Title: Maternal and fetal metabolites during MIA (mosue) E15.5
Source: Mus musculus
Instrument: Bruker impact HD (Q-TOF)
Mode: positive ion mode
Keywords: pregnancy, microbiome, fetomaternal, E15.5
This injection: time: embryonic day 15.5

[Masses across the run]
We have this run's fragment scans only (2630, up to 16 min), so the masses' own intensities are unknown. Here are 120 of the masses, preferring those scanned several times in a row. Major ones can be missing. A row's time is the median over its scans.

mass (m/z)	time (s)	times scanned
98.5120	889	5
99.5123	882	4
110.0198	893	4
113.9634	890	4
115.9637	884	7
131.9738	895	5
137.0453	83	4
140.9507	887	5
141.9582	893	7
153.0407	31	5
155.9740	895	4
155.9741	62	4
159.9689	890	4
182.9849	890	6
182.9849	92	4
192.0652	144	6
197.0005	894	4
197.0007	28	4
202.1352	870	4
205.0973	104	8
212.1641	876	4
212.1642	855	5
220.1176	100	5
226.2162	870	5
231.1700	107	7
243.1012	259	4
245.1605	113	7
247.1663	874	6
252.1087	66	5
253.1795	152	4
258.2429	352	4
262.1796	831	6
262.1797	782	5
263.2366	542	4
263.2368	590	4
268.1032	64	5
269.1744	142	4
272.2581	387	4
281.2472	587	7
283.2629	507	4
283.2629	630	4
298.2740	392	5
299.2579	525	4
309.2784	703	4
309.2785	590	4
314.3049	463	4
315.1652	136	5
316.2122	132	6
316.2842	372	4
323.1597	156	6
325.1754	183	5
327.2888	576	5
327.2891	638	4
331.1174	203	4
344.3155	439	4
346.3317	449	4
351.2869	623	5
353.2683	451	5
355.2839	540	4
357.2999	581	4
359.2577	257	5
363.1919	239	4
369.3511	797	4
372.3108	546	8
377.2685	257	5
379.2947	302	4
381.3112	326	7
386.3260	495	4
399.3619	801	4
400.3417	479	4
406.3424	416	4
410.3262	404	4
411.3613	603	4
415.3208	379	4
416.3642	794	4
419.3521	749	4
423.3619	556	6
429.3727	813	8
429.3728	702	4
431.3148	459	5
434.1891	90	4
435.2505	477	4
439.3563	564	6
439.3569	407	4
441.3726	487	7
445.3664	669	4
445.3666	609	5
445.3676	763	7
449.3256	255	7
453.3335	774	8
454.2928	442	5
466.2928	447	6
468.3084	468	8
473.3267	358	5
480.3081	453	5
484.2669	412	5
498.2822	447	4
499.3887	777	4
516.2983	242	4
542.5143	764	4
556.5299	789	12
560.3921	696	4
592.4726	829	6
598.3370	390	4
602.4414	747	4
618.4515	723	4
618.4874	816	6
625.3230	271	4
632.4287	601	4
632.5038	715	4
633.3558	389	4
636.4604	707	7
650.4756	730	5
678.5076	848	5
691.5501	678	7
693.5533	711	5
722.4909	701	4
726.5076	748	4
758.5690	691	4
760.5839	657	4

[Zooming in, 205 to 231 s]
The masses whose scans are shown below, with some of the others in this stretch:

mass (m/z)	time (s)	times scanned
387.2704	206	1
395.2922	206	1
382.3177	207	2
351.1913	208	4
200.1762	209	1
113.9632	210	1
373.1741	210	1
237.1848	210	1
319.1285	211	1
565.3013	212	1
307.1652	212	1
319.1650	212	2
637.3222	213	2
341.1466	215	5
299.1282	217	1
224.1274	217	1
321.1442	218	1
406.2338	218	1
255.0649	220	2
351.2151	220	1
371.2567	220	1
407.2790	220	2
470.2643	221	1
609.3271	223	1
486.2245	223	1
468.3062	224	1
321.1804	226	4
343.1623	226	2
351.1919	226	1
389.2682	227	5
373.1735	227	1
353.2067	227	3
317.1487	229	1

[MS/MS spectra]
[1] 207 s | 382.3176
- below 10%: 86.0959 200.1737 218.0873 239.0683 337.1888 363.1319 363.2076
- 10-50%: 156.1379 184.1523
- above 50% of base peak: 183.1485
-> Low-mass fragments fit 156.1379 C9H18NO+.

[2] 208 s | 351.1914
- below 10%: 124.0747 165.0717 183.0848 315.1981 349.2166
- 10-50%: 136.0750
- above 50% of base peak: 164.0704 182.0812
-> Formula candidates: C18H27N2O5+ 0.26.

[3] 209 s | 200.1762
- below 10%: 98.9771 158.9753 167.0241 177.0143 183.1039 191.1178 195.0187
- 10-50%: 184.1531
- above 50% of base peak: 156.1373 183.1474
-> Best ion formula, uncertain: C10H22N3O+. This spectrum alone may not be enough to confirm it.

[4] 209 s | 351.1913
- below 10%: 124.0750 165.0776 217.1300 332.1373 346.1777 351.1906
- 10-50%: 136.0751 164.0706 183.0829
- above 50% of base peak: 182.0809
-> Formula candidates: C18H27N2O5+ 0.53. The first would be C18H26N2O5 as [M+H]+. Under C18H27N2O5+: assigned product ions: 182.0809 C9H12NO3+, 164.0706 C9H10NO2+, 136.0751 C8H10NO+, 124.0750 C7H10NO+.

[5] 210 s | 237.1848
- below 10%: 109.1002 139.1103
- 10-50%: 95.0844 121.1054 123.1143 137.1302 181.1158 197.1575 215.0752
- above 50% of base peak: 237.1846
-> The ion is C15H25O2+.

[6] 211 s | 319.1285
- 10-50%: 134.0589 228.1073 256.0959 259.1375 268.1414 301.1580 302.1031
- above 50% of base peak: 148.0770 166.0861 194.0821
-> Low-mass fragments fit 166.0861 C9H12NO2+.

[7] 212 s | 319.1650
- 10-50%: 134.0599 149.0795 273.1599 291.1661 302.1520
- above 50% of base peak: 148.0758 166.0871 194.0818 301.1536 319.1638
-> Best ion formula, uncertain: C17H23N2O4+. This spectrum alone may not be enough to confirm it. Estimated probability 0.62.
Peaks: m/z 319.1638 C17H23N2O4+ (precursor); m/z 301.1536 C17H21N2O3+ loss of H2O; m/z 273.1599 C16H21N2O2+ loss of CH2O2; m/z 194.0818 C10H12NO3+; m/z 148.0758 C9H10NO+; m/z 134.0599 C8H8NO+

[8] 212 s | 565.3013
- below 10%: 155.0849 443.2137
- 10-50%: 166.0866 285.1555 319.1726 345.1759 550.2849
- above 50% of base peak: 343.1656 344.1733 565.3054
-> Low-mass fragments fit 155.0849 C12H11+.

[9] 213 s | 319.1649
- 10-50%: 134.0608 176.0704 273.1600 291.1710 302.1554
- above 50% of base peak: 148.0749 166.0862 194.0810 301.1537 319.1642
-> Ion C17H23N2O4+, likely [M+H]+ of C17H22N2O4; structure open. Estimated probability 0.96.
Peaks: m/z 319.1642 C17H23N2O4+ (precursor); m/z 301.1537 C17H21N2O3+ loss of H2O; m/z 273.1600 C16H21N2O2+ loss of CH2O2; m/z 194.0810 C10H12NO3+; m/z 176.0704 C10H10NO2+; m/z 166.0862 C9H12NO2+; m/z 148.0749 C9H10NO+; m/z 134.0608 C8H8NO+

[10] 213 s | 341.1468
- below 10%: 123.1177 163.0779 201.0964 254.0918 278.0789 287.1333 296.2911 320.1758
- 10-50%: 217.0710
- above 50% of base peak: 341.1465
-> Elutes with scan 9, and the two masses fit one molecule, C17H22N2O4, as [M+H]+ there and [M+Na]+ here. That would make the ion C17H22N2NaO4+.
Peaks: m/z 341.1465 C17H22N2NaO4+ (precursor); m/z 254.0918 C14H15NaO3+•; m/z 217.0710 C10H12NNaO3+•

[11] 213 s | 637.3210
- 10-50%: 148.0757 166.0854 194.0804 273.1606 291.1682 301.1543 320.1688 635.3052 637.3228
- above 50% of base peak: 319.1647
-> Elutes with scan 9, and the two masses fit one molecule, C17H22N2O4, as [M+H]+ there and [2M+H]+ here. So this ion is probably C34H45N4O8+.
Peaks: m/z 637.3228 C34H45N4O8+ (precursor); m/z 319.1647 C17H23N2O4+; m/z 301.1543 C17H21N2O3+; m/z 194.0804 C10H12NO3+; m/z 166.0854 C9H12NO2+; m/z 148.0757 C9H10NO+

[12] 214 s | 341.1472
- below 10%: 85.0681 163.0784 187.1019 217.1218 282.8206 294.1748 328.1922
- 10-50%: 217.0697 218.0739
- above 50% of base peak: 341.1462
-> Comes out with scan 9, and the two masses fit one molecule, C17H22N2O4, as [M+H]+ there and [M+Na]+ here. That would make the ion C17H22N2NaO4+.

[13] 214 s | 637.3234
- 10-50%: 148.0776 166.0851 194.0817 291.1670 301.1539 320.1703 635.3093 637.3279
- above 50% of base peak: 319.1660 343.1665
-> Comes out with scan 9, and the two masses fit one molecule, C17H22N2O4, as [M+H]+ there and [2M+H]+ here. The ion is then C34H45N4O8+.

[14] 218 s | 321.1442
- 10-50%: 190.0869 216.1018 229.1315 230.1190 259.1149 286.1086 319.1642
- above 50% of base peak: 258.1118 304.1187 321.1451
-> The ion is C16H21N2O5+.

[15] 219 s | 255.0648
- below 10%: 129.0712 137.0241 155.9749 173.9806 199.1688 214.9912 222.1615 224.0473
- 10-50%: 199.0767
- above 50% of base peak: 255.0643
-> Best ion formula, uncertain: C15H11O4+.

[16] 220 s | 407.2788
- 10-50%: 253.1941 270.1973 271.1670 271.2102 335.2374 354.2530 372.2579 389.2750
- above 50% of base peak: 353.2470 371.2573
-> Tentatively 3-Dehydrocholic acid, CC(CCC(=O)O)C1CCC2C3C(O)CC4CC(=O)CCC4(C)C3CC(O)C12C or a related isomer (C24H38O5, [M+H]+). Estimated probability 0.50. Likely class: Steroids and steroid derivatives.
Peaks: m/z 371.2573 C24H35O3+ loss of 2 H2O; m/z 353.2470 C24H33O2+ loss of 3 H2O; m/z 335.2374 C24H31O+; m/z 270.1973 C19H26O+•
Candidates for C24H38O5 [M+H]+, with the chance of each: 0.12 3-Dehydrocholic acid, CC(CCC(=O)O)C1CCC2C3C(O)CC4CC(=O)CCC4(C)C3CC(O)C12C; 0.88 something else

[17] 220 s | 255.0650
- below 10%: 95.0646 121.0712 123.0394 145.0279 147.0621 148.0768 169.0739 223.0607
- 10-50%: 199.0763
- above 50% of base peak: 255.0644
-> Best ion formula, uncertain: C15H11O4+.

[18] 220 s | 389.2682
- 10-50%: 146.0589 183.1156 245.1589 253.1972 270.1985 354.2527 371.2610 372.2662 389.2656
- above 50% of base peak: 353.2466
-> Ion C24H37O4+, likely [M+H]+ of C24H36O4; structure open.

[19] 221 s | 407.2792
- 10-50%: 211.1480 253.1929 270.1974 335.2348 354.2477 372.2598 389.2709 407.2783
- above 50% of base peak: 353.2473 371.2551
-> Ion C24H39O5+, likely [M+H]+ of C24H38O5; structure open.

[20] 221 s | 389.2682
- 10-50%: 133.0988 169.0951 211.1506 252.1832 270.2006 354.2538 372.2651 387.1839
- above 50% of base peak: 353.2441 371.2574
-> Ion C24H37O4+, likely [M+H]+ of C24H36O4; structure open. Much of the strong signal is not assigned to this ion.

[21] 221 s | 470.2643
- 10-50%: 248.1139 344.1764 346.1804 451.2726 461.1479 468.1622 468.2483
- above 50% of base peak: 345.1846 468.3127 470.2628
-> No confident match or formula.

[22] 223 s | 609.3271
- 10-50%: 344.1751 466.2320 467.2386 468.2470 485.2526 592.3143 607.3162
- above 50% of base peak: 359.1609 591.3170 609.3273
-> Ion C33H45N4O7+, likely [M+H]+ of C33H44N4O7; structure open. Estimated probability 0.94. Likely class: Tetrapyrroles and derivatives.
Peaks: m/z 609.3273 C33H45N4O7+ (precursor); m/z 591.3170 C33H43N4O6+ loss of H2O; m/z 485.2526 C28H37O7+; m/z 468.2470 C26H34N3O5+; m/z 466.2320 C26H32N3O5+; m/z 359.1609 C19H23N2O5+; m/z 344.1751 C22H22N3O+

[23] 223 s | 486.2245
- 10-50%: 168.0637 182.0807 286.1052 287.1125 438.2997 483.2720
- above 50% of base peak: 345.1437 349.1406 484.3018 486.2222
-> No annotation.

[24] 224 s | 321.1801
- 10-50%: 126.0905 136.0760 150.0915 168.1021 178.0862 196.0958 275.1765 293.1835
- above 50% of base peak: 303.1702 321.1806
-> Ion C17H25N2O4+, likely [M+H]+ of C17H24N2O4; structure open. Estimated probability 0.88.
Peaks: m/z 321.1806 C17H25N2O4+ (precursor); m/z 303.1702 C17H23N2O3+ loss of H2O; m/z 196.0958 C10H14NO3+; m/z 178.0862 C10H12NO2+; m/z 168.1021 C9H14NO2+; m/z 150.0915 C9H12NO+; m/z 136.0760 C8H10NO+; m/z 126.0905 C7H12NO+

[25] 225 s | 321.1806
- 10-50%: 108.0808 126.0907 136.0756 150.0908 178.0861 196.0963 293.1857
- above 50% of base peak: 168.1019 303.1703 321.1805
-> Ion C17H25N2O4+, likely [M+H]+ of C17H24N2O4; structure open. Estimated probability 0.91.
Peaks: m/z 321.1805 C17H25N2O4+ (precursor); m/z 303.1703 C17H23N2O3+ loss of H2O; m/z 293.1857 C16H25N2O3+ loss of CO; m/z 196.0963 C10H14NO3+; m/z 178.0861 C10H12NO2+; m/z 168.1019 C9H14NO2+; m/z 150.0908 C9H12NO+; m/z 136.0756 C8H10NO+; m/z 126.0907 C7H12NO+; m/z 108.0808 C7H10N+

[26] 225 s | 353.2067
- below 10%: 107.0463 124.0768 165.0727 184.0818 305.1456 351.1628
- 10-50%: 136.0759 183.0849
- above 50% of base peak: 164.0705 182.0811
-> Low-mass fragments fit 136.0759 C8H10NO+. Formula candidates: C18H29N2O5+ 0.39.

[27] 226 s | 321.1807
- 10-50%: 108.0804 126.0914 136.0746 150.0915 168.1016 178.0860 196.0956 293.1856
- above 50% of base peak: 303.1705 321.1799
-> Ion C17H25N2O4+, likely [M+H]+ of C17H24N2O4; structure open. Estimated probability 0.90.
Peaks: m/z 321.1799 C17H25N2O4+ (precursor); m/z 303.1705 C17H23N2O3+ loss of H2O; m/z 293.1856 C16H25N2O3+ loss of CO; m/z 196.0956 C10H14NO3+; m/z 178.0860 C10H12NO2+; m/z 168.1016 C9H14NO2+; m/z 150.0915 C9H12NO+; m/z 136.0746 C8H10NO+; m/z 126.0914 C7H12NO+; m/z 108.0804 C7H10N+

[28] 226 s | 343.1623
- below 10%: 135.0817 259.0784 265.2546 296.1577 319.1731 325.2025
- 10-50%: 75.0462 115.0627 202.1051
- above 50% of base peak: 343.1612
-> Elutes with scan 24, and the two masses fit one molecule, C17H24N2O4, as [M+H]+ there and [M+Na]+ here. The ion is then C17H24N2NaO4+.

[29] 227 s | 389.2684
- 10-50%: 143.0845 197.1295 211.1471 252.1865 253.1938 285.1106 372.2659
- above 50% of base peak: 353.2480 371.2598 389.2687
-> Ion C24H37O4+, likely [M+H]+ of C24H36O4; structure open.

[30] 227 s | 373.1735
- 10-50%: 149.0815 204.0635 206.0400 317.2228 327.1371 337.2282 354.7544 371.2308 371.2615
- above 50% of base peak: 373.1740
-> Low-mass fragments fit 149.0815 C7H9N4+.

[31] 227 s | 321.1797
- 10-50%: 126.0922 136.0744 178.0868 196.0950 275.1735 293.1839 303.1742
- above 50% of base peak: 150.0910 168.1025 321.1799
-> Mass differences fit CO to 293.1839, CH2O2 to 275.1735. Low-mass fragments fit 150.0910 C9H12NO+.

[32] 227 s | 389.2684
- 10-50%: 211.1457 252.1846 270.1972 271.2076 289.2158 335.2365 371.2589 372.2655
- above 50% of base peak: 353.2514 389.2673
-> The ion is C24H37O4+.

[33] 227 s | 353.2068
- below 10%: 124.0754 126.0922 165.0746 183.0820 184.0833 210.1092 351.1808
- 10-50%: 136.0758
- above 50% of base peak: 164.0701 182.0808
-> Best ion formula, uncertain: C18H29N2O5+. Estimated probability 0.71.
Peaks: m/z 182.0808 C9H12NO3+; m/z 164.0701 C9H10NO2+; m/z 136.0758 C8H10NO+; m/z 124.0754 C7H10NO+

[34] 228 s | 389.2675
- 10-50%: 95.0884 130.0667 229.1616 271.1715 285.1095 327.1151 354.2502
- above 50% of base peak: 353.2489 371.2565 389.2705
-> Mass differences fit H2O to 371.2565.

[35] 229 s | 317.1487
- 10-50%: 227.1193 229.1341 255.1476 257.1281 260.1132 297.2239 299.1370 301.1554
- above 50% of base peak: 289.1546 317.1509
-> Mass differences fit H2O to 299.1370, CO to 289.1546, C2H4O2 to 257.1281.

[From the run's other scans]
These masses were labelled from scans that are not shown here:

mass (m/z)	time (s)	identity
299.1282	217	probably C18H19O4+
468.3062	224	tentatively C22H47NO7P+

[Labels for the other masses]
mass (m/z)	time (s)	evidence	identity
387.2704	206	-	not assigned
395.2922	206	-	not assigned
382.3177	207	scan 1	not assigned
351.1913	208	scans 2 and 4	not assigned
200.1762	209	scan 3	tentatively C10H22N3O+
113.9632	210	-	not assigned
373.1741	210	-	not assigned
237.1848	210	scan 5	probably C15H25O2+
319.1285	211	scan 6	not assigned
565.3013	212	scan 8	not assigned
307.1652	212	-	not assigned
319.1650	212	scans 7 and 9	probably C17H22N2O4 [M+H]+
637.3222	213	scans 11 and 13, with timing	probably [2M+H]+ of the molecule that gives 319.1650 (C17H22N2O4)
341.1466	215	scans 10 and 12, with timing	probably [M+Na]+ of the molecule that gives 319.1650 (C17H22N2O4)
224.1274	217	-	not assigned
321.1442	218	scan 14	probably C16H21N2O5+
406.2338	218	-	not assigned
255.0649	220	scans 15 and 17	tentatively C15H11O4+
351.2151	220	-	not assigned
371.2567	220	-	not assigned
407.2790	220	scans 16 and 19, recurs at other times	tentatively 3-Dehydrocholic acid or an isomer, C24H38O5 [M+H]+ (perhaps background, or a peak's tail)
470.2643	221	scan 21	not assigned
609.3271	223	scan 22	probably C33H44N4O7 [M+H]+
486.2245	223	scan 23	not assigned
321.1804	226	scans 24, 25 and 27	probably C17H24N2O4 [M+H]+
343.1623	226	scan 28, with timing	probably [M+Na]+ of the molecule that gives 321.1804 (C17H24N2O4)
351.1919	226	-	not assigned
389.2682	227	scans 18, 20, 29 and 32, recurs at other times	probably C24H36O4 [M+H]+ (perhaps background, or a peak's tail)
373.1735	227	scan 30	not assigned
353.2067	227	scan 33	tentatively C18H29N2O5+
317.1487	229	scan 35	not assigned

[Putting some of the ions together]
- At 212 s, 3 masses probably come from one molecule, C17H22N2O4: 319.1650 [M+H]+, 341.1466 [M+Na]+ and 637.3222 [2M+H]+.
- At 226 s, 2 masses probably come from one molecule, C17H24N2O4: 321.1804 [M+H]+ and 343.1623 [M+Na]+.